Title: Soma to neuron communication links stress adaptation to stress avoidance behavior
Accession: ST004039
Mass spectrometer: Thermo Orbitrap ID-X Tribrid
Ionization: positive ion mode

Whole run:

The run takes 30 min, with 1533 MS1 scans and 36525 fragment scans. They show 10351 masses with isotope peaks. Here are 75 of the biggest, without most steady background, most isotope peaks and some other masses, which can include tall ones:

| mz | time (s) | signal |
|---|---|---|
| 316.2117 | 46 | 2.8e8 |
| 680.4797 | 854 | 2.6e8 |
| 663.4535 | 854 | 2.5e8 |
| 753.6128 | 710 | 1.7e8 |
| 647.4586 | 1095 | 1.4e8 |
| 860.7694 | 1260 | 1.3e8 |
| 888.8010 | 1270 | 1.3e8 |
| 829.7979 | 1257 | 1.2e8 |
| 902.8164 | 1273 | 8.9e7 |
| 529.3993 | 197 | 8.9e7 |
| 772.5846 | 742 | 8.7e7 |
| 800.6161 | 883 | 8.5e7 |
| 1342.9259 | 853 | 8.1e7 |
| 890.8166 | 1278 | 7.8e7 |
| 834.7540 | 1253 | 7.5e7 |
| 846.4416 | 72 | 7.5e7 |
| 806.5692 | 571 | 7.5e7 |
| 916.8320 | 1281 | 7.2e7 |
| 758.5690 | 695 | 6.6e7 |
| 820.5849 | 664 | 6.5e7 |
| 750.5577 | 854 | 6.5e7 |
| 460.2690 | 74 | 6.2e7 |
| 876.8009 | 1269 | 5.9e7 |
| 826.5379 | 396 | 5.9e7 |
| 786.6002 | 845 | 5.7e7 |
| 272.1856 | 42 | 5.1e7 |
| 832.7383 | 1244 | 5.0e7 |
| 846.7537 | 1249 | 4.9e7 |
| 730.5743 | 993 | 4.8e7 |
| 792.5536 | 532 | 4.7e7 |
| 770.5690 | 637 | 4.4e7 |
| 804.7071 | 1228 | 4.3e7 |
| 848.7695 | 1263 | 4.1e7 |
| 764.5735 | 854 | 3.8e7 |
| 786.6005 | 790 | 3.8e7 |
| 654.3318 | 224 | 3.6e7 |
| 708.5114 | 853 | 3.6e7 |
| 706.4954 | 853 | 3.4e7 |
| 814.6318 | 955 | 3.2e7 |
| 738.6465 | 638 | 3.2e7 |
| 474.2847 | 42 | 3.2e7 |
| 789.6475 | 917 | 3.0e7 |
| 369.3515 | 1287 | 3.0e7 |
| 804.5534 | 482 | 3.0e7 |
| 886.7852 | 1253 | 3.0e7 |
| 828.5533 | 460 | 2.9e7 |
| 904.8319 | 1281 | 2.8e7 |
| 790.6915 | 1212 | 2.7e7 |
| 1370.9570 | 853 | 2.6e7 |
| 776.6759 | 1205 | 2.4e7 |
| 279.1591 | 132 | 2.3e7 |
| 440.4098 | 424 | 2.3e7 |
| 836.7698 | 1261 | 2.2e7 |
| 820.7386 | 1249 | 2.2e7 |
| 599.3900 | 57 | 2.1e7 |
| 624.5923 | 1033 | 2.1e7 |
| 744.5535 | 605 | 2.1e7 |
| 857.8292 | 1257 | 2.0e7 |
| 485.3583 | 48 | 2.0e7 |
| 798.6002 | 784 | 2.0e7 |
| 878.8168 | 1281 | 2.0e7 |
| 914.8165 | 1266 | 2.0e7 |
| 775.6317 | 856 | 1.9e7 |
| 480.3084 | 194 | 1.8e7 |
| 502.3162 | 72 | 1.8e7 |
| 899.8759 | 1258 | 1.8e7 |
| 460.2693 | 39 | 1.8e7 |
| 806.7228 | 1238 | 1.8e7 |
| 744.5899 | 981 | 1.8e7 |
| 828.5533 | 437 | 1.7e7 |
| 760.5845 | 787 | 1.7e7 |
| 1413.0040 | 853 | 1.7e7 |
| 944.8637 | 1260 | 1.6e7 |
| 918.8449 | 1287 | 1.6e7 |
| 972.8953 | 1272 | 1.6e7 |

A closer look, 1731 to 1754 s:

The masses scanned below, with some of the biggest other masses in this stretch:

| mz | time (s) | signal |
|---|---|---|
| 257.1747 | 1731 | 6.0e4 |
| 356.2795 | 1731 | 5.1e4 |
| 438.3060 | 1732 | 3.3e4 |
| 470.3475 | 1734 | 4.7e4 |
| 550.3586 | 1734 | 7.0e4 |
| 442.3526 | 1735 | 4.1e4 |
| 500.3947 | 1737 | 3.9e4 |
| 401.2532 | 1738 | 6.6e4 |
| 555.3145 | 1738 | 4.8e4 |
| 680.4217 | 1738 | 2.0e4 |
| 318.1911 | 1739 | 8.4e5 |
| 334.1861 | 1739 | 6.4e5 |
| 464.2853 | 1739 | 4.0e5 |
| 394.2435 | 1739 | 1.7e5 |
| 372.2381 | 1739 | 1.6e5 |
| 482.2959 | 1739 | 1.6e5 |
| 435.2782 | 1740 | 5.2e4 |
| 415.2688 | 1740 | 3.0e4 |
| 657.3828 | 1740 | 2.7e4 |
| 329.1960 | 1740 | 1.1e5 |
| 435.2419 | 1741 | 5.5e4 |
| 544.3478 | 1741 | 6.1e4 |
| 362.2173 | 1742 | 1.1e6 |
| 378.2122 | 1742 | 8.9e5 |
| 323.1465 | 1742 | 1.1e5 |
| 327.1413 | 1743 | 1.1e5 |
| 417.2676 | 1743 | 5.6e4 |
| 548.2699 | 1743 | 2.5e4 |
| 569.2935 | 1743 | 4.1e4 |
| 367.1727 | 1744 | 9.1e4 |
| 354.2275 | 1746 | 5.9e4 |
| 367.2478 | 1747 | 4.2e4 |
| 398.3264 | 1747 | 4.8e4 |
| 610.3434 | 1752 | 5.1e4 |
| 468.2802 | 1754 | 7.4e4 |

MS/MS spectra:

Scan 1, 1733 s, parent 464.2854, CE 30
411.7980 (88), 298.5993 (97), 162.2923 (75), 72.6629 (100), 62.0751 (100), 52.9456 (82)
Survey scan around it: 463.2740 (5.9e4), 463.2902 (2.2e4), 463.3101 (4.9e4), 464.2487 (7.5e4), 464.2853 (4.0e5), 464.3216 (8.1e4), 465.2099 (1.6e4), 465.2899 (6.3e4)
Tentative composition C22H42NO9+. A better scan would help confirm this. Some main peaks are unassigned, so the spectrum may be mixed.

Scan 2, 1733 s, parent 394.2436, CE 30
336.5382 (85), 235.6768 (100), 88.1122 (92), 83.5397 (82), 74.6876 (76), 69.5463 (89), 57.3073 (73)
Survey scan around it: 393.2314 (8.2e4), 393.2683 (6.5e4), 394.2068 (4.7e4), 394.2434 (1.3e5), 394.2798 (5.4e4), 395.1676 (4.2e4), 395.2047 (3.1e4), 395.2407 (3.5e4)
Tentative composition C18H36NO8+. This ion alone may not settle the call. Some main peaks are unassigned, so the spectrum may be mixed.

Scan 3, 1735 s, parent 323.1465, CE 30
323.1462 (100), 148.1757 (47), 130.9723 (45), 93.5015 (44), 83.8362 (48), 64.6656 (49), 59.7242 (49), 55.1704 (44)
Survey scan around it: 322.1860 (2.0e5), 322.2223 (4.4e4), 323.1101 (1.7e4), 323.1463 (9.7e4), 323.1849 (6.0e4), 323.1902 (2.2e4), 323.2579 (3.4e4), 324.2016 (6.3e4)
The ion is C15H24NaO6+. This ion alone may not settle the call. Some main peaks are unassigned, so the spectrum may be mixed. The spectrum may be mixed.

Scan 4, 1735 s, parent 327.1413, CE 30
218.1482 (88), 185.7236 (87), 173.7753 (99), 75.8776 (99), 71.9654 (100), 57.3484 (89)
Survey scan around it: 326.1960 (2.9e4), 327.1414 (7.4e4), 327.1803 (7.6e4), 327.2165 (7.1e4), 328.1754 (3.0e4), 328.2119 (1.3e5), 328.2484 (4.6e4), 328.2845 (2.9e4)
Tentative composition C14H24NaO7+. This ion alone may not settle the call. Some main peaks are unassigned, so the spectrum may be mixed. The spectrum may be mixed.

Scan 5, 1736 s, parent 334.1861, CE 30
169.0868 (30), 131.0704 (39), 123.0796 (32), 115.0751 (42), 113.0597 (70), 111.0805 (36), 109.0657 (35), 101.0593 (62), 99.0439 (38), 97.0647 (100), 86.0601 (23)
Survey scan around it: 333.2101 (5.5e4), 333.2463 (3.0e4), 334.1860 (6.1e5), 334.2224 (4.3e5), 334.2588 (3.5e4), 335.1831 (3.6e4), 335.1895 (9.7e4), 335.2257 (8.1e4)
The ion is C15H28NO7+. (p = 0.97).
Assigned peaks:
- 131.0704 C6H11O3+
- 123.0796 C8H11O+
- 115.0751 C6H11O2+
- 113.0597 C6H9O2+
- 111.0805 C7H11O+
- 101.0593 C5H9O2+
- 99.0439 C5H7O2+
- 97.0647 C6H9O+

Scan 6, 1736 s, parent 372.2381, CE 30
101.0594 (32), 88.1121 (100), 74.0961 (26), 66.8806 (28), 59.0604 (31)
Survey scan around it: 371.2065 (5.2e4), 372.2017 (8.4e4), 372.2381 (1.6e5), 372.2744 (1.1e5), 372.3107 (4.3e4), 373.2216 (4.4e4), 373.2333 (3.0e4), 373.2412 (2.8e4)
Tentative composition C19H34NO6+. A better scan would help confirm this. (p = 0.83) The spectrum may be mixed.
Assigned peaks:
- 101.0594 C5H9O2+
- 88.1121 C5H14N+
- 74.0961 C4H12N+

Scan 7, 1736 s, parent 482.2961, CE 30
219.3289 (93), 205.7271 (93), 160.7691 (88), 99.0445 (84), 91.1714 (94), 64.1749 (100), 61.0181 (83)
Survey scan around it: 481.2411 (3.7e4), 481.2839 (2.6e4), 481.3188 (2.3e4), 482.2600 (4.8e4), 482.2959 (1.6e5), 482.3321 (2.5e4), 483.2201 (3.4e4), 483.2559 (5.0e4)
Tentative composition C22H44NO10+. This ion alone may not settle the call. Some main peaks are unassigned, so the spectrum may be mixed.

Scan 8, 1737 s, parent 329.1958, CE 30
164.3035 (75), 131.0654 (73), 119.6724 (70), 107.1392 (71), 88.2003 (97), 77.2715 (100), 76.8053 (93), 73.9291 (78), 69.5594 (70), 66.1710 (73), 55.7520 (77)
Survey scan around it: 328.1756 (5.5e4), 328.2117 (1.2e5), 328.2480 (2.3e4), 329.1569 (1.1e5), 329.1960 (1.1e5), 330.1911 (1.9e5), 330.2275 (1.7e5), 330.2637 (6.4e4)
Tentative composition C17H29O6+. This ion alone may not settle the call. Some main peaks are unassigned, so the spectrum may be mixed. The spectrum may be mixed.

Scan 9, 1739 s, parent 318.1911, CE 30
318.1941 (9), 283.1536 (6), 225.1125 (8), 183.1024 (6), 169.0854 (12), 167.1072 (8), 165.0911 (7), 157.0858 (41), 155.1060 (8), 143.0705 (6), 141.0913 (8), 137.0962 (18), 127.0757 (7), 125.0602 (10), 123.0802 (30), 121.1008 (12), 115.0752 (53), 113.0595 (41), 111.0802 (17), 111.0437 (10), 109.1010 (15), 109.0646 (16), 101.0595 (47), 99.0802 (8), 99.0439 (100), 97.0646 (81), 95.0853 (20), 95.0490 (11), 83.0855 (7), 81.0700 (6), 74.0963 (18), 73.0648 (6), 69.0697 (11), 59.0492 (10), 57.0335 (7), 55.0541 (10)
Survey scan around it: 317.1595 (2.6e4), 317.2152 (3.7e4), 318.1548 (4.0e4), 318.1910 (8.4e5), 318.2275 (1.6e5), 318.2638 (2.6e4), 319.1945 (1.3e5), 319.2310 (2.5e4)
The ion is C15H28NO6+. (p = 0.94).
Assigned peaks:
- 318.1941 C15H28NO6+ (precursor)
- 283.1536 C15H23O5+ loss of H2O + NH3
- 225.1125 C12H17O4+
- 169.0854 C9H13O3+
- 167.1072 C10H15O2+
- 165.0911 C10H13O2+
- 157.0858 C8H13O3+
- 155.1060 C9H15O2+
- 143.0705 C7H11O3+
- 141.0913 C8H13O2+
- 137.0962 C9H13O+
- 127.0757 C7H11O2+
- 125.0602 C7H9O2+
- 123.0802 C8H11O+
- 121.1008 C9H13+
- 115.0752 C6H11O2+
- 113.0595 C6H9O2+
- 111.0802 C7H11O+
- 111.0437 C6H7O2+
- 109.1010 C8H13+
- 109.0646 C7H9O+
- 101.0595 C5H9O2+
- 99.0802 C6H11O+
- 99.0439 C5H7O2+
- 97.0646 C6H9O+
- 95.0853 C7H11+
- 95.0490 C6H7O+
- 83.0855 C6H11+
- 81.0700 C6H9+
- 73.0648 C4H9O+
- 69.0697 C5H9+
- 59.0492 C3H7O+
- 57.0335 C3H5O+
- 55.0541 C4H7+

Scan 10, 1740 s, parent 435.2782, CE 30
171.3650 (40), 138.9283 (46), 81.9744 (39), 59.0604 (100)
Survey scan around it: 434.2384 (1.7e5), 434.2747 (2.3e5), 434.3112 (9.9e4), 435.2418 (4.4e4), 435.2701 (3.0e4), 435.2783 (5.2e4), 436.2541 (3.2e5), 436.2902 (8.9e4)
Tentative composition C21H40NO8+. The selected precursor is its M+1 isotope peak. The spectrum may be mixed.

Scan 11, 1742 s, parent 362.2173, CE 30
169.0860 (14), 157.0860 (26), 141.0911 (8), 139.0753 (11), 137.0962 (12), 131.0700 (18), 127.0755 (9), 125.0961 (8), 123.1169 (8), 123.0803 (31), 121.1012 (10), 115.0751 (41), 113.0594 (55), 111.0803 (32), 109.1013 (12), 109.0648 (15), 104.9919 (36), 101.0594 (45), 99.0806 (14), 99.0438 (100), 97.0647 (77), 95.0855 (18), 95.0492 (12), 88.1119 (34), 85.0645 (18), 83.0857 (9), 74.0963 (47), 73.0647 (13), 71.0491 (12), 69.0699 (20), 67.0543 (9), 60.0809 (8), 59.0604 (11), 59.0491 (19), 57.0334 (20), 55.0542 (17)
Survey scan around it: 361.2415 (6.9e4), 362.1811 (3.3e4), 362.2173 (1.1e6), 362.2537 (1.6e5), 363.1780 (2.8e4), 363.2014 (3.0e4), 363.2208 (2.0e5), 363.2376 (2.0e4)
The ion is C17H32NO7+. (p = 0.98).
Assigned peaks:
- 169.0860 C9H13O3+
- 157.0860 C8H13O3+
- 141.0911 C8H13O2+
- 139.0753 C8H11O2+
- 137.0962 C9H13O+
- 131.0700 C6H11O3+
- 127.0755 C7H11O2+
- 125.0961 C8H13O+
- 123.1169 C9H15+
- 123.0803 C8H11O+
- 121.1012 C9H13+
- 115.0751 C6H11O2+
- 113.0594 C6H9O2+
- 111.0803 C7H11O+
- 109.1013 C8H13+
- 109.0648 C7H9O+
- 101.0594 C5H9O2+
- 99.0806 C6H11O+
- 99.0438 C5H7O2+
- 97.0647 C6H9O+
- 95.0855 C7H11+
- 95.0492 C6H7O+
- 85.0645 C5H9O+
- 83.0857 C6H11+
- 73.0647 C4H9O+
- 71.0491 C4H7O+
- 69.0699 C5H9+
- 67.0543 C5H7+
- 59.0491 C3H7O+
- 57.0334 C3H5O+
- 55.0542 C4H7+

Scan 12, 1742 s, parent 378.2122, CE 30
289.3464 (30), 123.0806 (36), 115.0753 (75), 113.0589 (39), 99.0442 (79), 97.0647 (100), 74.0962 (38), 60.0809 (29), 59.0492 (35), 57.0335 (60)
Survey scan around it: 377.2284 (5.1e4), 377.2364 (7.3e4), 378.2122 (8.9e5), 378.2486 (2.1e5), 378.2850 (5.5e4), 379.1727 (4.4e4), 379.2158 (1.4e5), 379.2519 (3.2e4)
The ion is C17H32NO8+. (p = 0.98).
Assigned peaks:
- 123.0806 C8H11O+
- 115.0753 C6H11O2+
- 113.0589 C6H9O2+
- 99.0442 C5H7O2+
- 97.0647 C6H9O+
- 59.0492 C3H7O+
- 57.0335 C3H5O+

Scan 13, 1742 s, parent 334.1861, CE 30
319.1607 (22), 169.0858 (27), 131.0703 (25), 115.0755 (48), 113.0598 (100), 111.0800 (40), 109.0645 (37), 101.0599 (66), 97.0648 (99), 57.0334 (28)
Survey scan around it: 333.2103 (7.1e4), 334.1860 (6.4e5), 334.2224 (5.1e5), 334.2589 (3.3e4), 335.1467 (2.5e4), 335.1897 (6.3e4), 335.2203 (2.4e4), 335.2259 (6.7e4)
The ion is C15H28NO7+. (p = 0.97).
Assigned peaks:
- 169.0858 C9H13O3+
- 131.0703 C6H11O3+
- 115.0755 C6H11O2+
- 113.0598 C6H9O2+
- 111.0800 C7H11O+
- 109.0645 C7H9O+
- 101.0599 C5H9O2+
- 97.0648 C6H9O+
- 57.0334 C3H5O+

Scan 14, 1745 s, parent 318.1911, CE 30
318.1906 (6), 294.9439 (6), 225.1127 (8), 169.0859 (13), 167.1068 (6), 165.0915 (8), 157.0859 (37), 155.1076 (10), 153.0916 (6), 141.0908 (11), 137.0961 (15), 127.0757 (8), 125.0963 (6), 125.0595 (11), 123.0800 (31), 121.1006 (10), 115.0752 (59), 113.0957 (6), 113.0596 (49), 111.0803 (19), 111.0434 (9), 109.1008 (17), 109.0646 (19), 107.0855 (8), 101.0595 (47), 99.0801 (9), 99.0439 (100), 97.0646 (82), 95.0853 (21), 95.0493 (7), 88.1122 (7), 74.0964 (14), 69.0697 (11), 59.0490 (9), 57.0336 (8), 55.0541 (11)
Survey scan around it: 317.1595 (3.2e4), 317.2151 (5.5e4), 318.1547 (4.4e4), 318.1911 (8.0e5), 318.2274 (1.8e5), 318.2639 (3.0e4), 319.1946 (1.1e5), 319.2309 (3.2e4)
C15H28NO6+; most likely C15H24O6 as [M+NH4]+. No structure assigned. (p = 0.94).
Assigned peaks:
- 318.1906 C15H28NO6+ (precursor)
- 225.1127 C12H17O4+
- 169.0859 C9H13O3+
- 167.1068 C10H15O2+
- 165.0915 C10H13O2+
- 157.0859 C8H13O3+
- 153.0916 C9H13O2+
- 141.0908 C8H13O2+
- 137.0961 C9H13O+
- 127.0757 C7H11O2+
- 125.0963 C8H13O+
- 125.0595 C7H9O2+
- 123.0800 C8H11O+
- 121.1006 C9H13+
- 115.0752 C6H11O2+
- 113.0957 C7H13O+
- 113.0596 C6H9O2+
- 111.0803 C7H11O+
- 111.0434 C6H7O2+
- 109.1008 C8H13+
- 109.0646 C7H9O+
- 107.0855 C8H11+
- 101.0595 C5H9O2+
- 99.0801 C6H11O+
- 99.0439 C5H7O2+
- 97.0646 C6H9O+
- 95.0853 C7H11+
- 95.0493 C6H7O+
- 69.0697 C5H9+
- 59.0490 C3H7O+
- 57.0336 C3H5O+
- 55.0541 C4H7+

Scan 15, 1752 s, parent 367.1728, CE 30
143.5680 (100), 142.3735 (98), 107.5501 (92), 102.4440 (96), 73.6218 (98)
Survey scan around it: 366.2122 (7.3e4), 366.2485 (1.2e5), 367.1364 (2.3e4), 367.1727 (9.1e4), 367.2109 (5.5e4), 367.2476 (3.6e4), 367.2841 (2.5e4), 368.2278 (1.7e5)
The ion is C17H28NaO7+. This ion alone may not settle the call. Some main peaks are unassigned, so the spectrum may be mixed. The spectrum may be mixed.

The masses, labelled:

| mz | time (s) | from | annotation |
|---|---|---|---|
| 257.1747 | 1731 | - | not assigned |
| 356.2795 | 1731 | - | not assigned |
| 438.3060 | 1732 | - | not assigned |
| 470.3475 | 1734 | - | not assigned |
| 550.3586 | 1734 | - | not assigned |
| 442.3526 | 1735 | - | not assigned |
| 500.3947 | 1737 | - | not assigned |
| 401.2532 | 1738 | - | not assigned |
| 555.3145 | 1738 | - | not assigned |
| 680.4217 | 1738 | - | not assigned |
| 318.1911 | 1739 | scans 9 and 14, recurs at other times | probably C15H24O6 [M+NH4]+ (perhaps background, or a peak's tail) |
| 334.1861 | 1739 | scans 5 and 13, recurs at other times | C15H28NO7+ (perhaps background, or a peak's tail) |
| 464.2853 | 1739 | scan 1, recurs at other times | tentatively C22H42NO9+ (the spectrum may be mixed) (perhaps background, or a peak's tail) |
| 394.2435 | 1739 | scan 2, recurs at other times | tentatively C18H36NO8+ (the spectrum may be mixed) (perhaps background, or a peak's tail) |
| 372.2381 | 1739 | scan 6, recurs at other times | tentatively C19H34NO6+ (the spectrum may be mixed) (perhaps background, or a peak's tail) |
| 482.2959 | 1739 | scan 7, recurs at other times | tentatively C22H44NO10+ (the spectrum may be mixed) (perhaps background, or a peak's tail) |
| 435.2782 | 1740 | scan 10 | perhaps an isotope peak of C21H40NO8+ |
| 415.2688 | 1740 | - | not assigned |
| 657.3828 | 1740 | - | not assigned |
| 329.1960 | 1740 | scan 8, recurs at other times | tentatively C17H29O6+ (the spectrum may be mixed) (perhaps background, or a peak's tail) |
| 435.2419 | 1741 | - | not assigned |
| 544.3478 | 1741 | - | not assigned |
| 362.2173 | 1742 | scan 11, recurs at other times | C17H32NO7+ (perhaps background, or a peak's tail) |
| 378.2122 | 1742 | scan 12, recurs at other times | C17H32NO8+ (perhaps background, or a peak's tail) |
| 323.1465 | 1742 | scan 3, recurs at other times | probably C15H24NaO6+ (the spectrum may be mixed) (perhaps background, or a peak's tail) |
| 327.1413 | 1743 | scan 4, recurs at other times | tentatively C14H24NaO7+ (the spectrum may be mixed) (perhaps background, or a peak's tail) |
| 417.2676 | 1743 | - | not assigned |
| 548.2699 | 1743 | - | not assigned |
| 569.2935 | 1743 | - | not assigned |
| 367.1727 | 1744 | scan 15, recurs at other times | probably C17H28NaO7+ (the spectrum may be mixed) (perhaps background, or a peak's tail) |
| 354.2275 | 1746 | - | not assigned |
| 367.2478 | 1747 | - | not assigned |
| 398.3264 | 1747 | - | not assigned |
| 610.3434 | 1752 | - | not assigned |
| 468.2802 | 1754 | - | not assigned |